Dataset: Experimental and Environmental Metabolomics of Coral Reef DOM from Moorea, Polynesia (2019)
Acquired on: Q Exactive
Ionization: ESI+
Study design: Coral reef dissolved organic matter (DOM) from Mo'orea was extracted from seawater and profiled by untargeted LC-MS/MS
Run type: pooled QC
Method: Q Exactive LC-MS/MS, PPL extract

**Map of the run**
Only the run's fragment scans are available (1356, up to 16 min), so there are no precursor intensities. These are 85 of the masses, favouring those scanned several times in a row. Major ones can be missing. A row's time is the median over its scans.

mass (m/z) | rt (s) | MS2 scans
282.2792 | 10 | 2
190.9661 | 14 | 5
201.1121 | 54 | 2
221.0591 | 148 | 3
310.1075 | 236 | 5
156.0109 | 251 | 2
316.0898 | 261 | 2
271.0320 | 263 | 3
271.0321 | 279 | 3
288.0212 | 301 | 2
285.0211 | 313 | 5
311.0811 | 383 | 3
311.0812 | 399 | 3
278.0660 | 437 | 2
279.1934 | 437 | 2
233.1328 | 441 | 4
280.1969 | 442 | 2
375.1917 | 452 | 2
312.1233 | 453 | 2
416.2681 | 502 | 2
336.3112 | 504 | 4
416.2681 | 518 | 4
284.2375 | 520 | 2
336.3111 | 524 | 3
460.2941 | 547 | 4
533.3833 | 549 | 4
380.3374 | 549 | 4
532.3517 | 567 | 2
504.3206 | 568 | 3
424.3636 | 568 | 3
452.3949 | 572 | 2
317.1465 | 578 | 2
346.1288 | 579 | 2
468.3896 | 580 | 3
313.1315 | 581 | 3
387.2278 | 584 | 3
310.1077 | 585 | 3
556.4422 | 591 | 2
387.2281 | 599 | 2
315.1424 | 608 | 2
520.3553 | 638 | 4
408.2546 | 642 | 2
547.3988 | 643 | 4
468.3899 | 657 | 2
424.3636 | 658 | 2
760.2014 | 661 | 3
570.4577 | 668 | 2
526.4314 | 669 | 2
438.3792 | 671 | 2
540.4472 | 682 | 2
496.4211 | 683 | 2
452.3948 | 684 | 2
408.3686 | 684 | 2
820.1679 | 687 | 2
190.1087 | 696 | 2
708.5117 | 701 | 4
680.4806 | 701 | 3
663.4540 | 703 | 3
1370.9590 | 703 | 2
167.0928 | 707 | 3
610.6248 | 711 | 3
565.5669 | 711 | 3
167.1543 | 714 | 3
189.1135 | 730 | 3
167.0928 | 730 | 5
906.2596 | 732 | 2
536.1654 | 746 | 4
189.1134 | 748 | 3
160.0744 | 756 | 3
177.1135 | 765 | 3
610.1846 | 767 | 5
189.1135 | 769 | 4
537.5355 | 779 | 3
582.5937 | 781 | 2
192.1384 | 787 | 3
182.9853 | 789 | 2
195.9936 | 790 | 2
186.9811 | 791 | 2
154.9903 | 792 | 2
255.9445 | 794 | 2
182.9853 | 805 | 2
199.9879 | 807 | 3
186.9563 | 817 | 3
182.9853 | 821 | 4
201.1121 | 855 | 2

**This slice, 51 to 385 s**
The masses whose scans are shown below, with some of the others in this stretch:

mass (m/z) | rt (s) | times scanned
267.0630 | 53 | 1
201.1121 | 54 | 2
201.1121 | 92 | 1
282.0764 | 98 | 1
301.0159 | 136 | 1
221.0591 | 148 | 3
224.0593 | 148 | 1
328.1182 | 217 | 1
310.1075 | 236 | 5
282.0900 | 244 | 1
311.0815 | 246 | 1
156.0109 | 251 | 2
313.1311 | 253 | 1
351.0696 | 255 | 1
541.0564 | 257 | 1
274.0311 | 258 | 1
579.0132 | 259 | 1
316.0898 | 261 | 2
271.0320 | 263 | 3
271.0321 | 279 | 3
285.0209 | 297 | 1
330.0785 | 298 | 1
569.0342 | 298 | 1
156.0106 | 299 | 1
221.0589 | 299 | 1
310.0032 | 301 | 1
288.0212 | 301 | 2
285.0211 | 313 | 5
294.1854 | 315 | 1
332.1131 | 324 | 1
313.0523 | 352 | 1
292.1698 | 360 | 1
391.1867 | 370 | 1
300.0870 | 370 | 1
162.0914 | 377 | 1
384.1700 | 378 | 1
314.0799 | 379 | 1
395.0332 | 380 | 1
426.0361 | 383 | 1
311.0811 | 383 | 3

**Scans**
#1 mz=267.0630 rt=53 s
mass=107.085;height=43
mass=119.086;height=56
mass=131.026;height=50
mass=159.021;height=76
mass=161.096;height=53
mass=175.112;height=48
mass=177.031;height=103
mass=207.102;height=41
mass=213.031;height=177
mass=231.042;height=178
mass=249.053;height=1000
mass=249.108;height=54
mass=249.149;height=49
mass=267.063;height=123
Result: Neutral losses: H2O to 249.053, 2 H2O to 231.042, 3 H2O to 213.031. Ranked ion formulas (unconfirmed): C9H16O7P+, score 0.74; C14H12NaO4+, score 0.16. The first would be C9H15O7P as [M+H]+. If C9H16O7P+: fragment formulas: 249.053 C9H14O6P+, 231.042 C9H12O5P+, 213.031 C9H10O4P+, 177.031 C6H10O4P+, 159.021 C6H8O3P+, 119.086 C9H11+, 107.085 C8H11+.

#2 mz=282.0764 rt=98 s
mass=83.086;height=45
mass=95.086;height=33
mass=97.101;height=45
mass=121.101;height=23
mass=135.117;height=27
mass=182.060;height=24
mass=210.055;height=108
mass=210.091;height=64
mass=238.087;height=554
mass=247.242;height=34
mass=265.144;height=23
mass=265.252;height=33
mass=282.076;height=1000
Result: Ion C16H12NO4+, likely [M+H]+ of C16H11NO4; structure open.
Peaks:
- 282.076 C16H12NO4+ precursor
- 238.087 C15H12NO2+ (CO2 lost)
- 210.091 C14H12NO+ (C2O3 lost)
- 210.055 C13H8NO2+ (C3H4O2 lost)
- 182.060 C12H8NO+ (C4H4O3 lost)

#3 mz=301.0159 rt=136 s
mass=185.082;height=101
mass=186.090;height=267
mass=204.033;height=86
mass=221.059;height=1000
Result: Neutral losses: SO3 to 221.059. Ranked ion formulas (unconfirmed): C10H10ClN4O3S+, score 0.43.

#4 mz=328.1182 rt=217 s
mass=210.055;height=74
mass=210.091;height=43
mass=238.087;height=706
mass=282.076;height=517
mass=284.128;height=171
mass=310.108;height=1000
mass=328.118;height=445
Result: Ion C18H18NO5+, likely [M+H]+ of C18H17NO5; structure open.
Peaks:
- 328.118 C18H18NO5+ precursor
- 310.108 C18H16NO4+ (H2O lost)
- 284.128 C17H18NO3+ (CO2 lost)
- 282.076 C16H12NO4+ (C2H6O lost)
- 238.087 C15H12NO2+ (C3H6O3 lost)
- 210.091 C14H12NO+ (C4H6O4 lost)
- 210.055 C13H8NO2+ (C5H10O3 lost)

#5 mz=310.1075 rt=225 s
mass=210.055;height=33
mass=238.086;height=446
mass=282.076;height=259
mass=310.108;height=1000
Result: Tentative composition C18H16NO4+.
Peaks:
- 310.108 C18H16NO4+ precursor
- 282.076 C16H12NO4+ (C2H4 lost)
- 238.086 C15H12NO2+ (C3H4O2 lost)
- 210.055 C13H8NO2+ (C5H8O2 lost)

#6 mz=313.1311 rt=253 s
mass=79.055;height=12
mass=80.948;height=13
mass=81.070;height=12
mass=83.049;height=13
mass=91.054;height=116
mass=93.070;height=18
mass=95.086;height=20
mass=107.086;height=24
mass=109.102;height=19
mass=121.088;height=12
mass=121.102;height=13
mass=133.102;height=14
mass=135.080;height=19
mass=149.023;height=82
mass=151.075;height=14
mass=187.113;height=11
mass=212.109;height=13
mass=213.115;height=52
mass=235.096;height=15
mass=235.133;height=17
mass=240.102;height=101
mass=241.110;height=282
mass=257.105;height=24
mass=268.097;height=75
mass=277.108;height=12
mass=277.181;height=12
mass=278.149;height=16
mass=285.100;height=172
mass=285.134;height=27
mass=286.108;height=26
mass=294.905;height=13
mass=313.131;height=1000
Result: Neutral losses: C2H4 to 285.100. By mass alone: 109.102 C8H13+, 107.086 C8H11+, 95.086 C7H11+, 93.070 C7H9+, 91.054 C7H7+.

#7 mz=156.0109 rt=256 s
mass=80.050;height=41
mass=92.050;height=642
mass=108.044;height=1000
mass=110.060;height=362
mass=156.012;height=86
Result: [M+H-H2O]+ of C6H7NO3S: Sulfanilic acid, Nc1ccc(S(=O)(=O)O)cc1, or an isomer much like it. Likely class: Benzene and substituted derivatives.
Structure candidates for C6H7NO3S [M+H-H2O]+, most likely first:
- Sulfanilic acid, Nc1ccc(S(=O)(=O)O)cc1 (0.48)
- other (0.52)
Peaks:
- 156.012 C6H6NO2S+ precursor
- 108.044 C6H6NO+ (OS lost)
- 92.050 C6H6N+ (O2S lost)
- 80.050 C5H6N+ (CO2S lost)

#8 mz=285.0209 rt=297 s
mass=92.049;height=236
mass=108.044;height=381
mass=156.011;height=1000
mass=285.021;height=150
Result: C10H9ClN4O2S, seen as [M+H]+. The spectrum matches Sulfachloropyridazine, c1cc(S(=O)(=O)Nc2ccc(Cl)nn2)ccc1N (MSI level 2).
Peaks:
- 285.021 C10H10ClN4O2S+ precursor
- 156.011 C6H6NO2S+ (*S(=O)(=O)c1ccc(N)cc1)
- 108.044 C6H6NO+ (C4H4ClN3OS lost)
- 92.049 C6H6N+ (*c1ccc(N)cc1)

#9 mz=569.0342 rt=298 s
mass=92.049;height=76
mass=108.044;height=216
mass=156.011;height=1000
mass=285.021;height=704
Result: Elutes with scan 8, and together they fit one molecule, C10H9ClN4O2S, as [M+H]+ there and [2M+H]+ here. That would make the ion C20H19Cl2N8O4S2+.
Peaks:
- 108.044 C6H6NO+
- 92.049 C6H6N+

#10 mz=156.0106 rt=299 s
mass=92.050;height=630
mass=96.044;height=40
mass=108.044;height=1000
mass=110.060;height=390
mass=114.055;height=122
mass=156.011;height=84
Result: [M+H-H2O]+ of C6H7NO3S: Sulfanilic acid, Nc1ccc(S(=O)(=O)O)cc1, or an isomer much like it. Likely class: Benzene and substituted derivatives.
Structure candidates for C6H7NO3S [M+H-H2O]+, most likely first:
- Sulfanilic acid, Nc1ccc(S(=O)(=O)O)cc1 (0.48)
- other (0.52)
Peaks:
- 156.011 C6H6NO2S+ precursor
- 108.044 C6H6NO+ (OS lost)
- 96.044 C5H6NO+ (COS lost)
- 92.050 C6H6N+ (O2S lost)

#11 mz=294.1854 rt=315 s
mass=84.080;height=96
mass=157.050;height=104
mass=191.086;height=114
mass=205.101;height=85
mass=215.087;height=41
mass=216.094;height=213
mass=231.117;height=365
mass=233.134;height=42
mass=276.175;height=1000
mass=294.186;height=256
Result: Likely E-10-Hydroxyamitriptyline, CN(C)CCC=C1c2ccccc2CC(O)c2ccccc21 (C20H23NO, [M+H]+).
Structure candidates for C20H23NO [M+H]+, most likely first:
- E-10-Hydroxyamitriptyline, CN(C)CCC=C1c2ccccc2CC(O)c2ccccc21 (0.74)
- CN(C)CCCC1(O)C=c2ccccc2=Cc2ccccc21 (0.04)
- CN(C)CCCC1(O)c2ccccc2C=Cc2ccccc21 (0.04)
- other (0.18)
Peaks:
- 294.186 C20H24NO+ precursor
- 276.175 C20H22N+ (H2O lost)
- 231.117 C18H15+
- 216.094 C17H12+•
- 205.101 C16H13+ (C4H11NO lost)
- 191.086 C15H11+ (C5H13NO lost)

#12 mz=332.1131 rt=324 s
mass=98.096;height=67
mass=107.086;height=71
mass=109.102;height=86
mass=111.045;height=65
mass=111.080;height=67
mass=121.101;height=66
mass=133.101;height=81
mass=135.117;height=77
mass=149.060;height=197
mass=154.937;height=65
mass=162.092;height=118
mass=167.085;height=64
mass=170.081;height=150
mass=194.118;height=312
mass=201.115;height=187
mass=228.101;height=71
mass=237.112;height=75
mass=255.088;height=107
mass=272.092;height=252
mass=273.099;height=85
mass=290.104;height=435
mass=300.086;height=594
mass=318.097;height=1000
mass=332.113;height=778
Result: Tentative composition C17H18NO6+.
Peaks:
- 332.113 C17H18NO6+ precursor
- 318.097 C16H16NO6+ (CH2 lost)
- 300.086 C16H14NO5+ (CH4O lost)
- 272.092 C15H14NO4+ (C2H4O2 lost)
- 255.088 C15H13NO3+•
- 201.115 C13H15NO+•
- 170.081 C8H12NO3+ (C9H6O3 lost)
- 167.085 C13H11+ (C4H7NO6 lost)
- 162.092 C10H12NO+ (C7H6O5 lost)
- 149.060 C9H9O2+ (C8H9NO4 lost)
- 133.101 C10H13+ (C7H5NO6 lost)
- 121.101 C9H13+
- 111.080 C7H11O+
- 111.045 C6H7O2+
- 109.102 C8H13+
- 107.086 C8H11+
- 98.096 C6H12N+

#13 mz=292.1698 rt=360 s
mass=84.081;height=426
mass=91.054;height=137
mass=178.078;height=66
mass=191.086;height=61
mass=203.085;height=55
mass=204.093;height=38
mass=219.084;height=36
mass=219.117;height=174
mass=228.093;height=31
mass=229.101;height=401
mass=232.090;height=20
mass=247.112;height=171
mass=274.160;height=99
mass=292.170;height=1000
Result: Ion C20H22NO+, likely [M+H]+ of C20H21NO; structure open. Likely class: Dibenzocycloheptenes.
Structure candidates for C20H21NO [M+H]+, most likely first:
- CN(C)CCC=C1c2ccccc2C2OC2c2ccccc21 (0.24)
- CN(C)CCC=C1c2ccccc2CC(=O)c2ccccc21 (in silico) (0.14)
- other (0.62)
Peaks:
- 292.170 C20H22NO+ precursor
- 274.160 C20H20N+ (H2O lost)
- 247.112 C18H15O+ (C2H7N lost)
- 229.101 C18H13+
- 219.117 C17H15+ (C3H7NO lost)
- 203.085 C16H11+ (C4H11NO lost)
- 191.086 C15H11+ (C5H11NO lost)
- 178.078 C14H10+•
- 91.054 C7H7+
- 84.081 C5H10N+

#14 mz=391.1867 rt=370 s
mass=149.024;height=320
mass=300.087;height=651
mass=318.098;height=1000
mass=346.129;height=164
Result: Neutral losses: C2H7N to 346.129. Ranked ion formulas (unconfirmed): C20H27N2O6+, score 0.39.

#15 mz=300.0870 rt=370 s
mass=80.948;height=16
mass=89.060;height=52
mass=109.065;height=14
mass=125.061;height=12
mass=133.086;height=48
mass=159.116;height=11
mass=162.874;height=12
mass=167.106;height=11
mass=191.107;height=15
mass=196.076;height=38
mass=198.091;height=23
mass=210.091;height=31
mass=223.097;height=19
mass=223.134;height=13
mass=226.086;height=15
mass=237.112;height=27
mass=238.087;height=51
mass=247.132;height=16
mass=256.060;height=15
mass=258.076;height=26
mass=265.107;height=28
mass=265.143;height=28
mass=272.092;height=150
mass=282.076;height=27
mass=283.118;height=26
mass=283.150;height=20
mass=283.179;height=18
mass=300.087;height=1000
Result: Tentative composition C16H14NO5+.
Peaks:
- 300.087 C16H14NO5+ precursor
- 282.076 C16H12NO4+ (H2O lost)
- 272.092 C15H14NO4+ (CO lost)
- 258.076 C14H12NO4+ (C2H2O lost)
- 256.060 C14H10NO4+ (C2H4O lost)
- 238.087 C15H12NO2+ (CH2O3 lost)
- 226.086 C14H12NO2+ (C2H2O3 lost)
- 210.091 C14H12NO+ (C2H2O4 lost)
- 198.091 C13H12NO+ (C3H2O4 lost)
- 196.076 C13H10NO+ (C3H4O4 lost)
- 125.061 C7H9O2+ (C9H5NO3 lost)
- 109.065 C7H9O+ (C9H5NO4 lost)

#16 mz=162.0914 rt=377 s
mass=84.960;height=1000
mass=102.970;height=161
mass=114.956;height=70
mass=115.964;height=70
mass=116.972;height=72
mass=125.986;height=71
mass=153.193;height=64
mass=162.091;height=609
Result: The ion is C10H12NO+. A better scan would help confirm this.

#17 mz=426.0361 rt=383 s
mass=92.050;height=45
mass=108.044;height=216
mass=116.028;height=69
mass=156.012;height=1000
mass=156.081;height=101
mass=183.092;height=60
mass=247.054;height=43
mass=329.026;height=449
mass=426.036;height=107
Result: Ion C15H16N5O4S3+, likely [M+H]+ of C15H15N5O4S3; structure open.
Structure candidates for C15H15N5O4S3 [M+H]+, most likely first:
- Cc1nnc(NS(=O)(=O)c2ccc(NS(=O)(=O)c3ccc(N)cc3)cc2)s1 (in silico) (0.22)
- other (0.78)
Peaks:
- 426.036 C15H16N5O4S3+ precursor
- 247.054 C12H11N2O2S+ (C3H5N3O2S2 lost)
- 156.081 C11H10N+
- 156.012 C6H6NO2S+
- 116.028 C3H6N3S+
- 108.044 C6H6NO+
- 92.050 C6H6N+

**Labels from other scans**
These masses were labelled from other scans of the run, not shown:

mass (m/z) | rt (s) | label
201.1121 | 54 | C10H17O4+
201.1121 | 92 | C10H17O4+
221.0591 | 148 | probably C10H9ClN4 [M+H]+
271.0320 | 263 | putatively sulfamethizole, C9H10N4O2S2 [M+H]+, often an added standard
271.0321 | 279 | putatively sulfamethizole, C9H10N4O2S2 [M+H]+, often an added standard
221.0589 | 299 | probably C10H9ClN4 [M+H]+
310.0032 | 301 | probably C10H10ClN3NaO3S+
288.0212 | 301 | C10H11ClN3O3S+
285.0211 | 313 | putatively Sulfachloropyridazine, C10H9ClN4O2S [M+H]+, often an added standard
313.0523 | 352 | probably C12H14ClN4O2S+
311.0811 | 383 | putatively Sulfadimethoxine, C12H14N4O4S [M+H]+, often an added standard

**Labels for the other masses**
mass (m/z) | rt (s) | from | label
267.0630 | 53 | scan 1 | unassigned
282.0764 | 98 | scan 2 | probably C16H11NO4 [M+H]+
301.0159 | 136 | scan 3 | unassigned
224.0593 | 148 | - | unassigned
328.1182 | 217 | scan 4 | probably C18H17NO5 [M+H]+
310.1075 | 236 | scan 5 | tentatively C18H16NO4+
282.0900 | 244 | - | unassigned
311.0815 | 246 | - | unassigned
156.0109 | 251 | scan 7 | Sulfanilic acid or an isomer, C6H7NO3S [M+H-H2O]+, usually a lab contaminant
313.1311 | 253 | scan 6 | unassigned
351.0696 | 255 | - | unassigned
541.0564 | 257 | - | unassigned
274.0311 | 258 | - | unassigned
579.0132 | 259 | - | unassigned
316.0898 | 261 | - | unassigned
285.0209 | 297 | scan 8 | putatively Sulfachloropyridazine, C10H9ClN4O2S [M+H]+, often an added standard
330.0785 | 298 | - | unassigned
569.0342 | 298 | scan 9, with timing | probably [2M+H]+ of the molecule that gives 285.0209 (putatively Sulfachloropyridazine), often an added standard
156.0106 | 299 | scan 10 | Sulfanilic acid or an isomer, C6H7NO3S [M+H-H2O]+, usually a lab contaminant
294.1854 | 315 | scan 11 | likely E-10-Hydroxyamitriptyline, C20H23NO [M+H]+
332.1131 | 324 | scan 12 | tentatively C17H18NO6+
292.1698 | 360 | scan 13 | probably C20H21NO [M+H]+
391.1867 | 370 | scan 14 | unassigned
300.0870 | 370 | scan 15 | tentatively C16H14NO5+
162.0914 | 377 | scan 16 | probably C10H12NO+
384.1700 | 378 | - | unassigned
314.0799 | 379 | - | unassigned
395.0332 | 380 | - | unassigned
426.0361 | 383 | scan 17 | probably C15H15N5O4S3 [M+H]+

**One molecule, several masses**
- At 297 s, 2 masses probably come from one molecule, putatively Sulfachloropyridazine (C10H9ClN4O2S), often an added standard: 285.0209 [M+H]+ and 569.0342 [2M+H]+.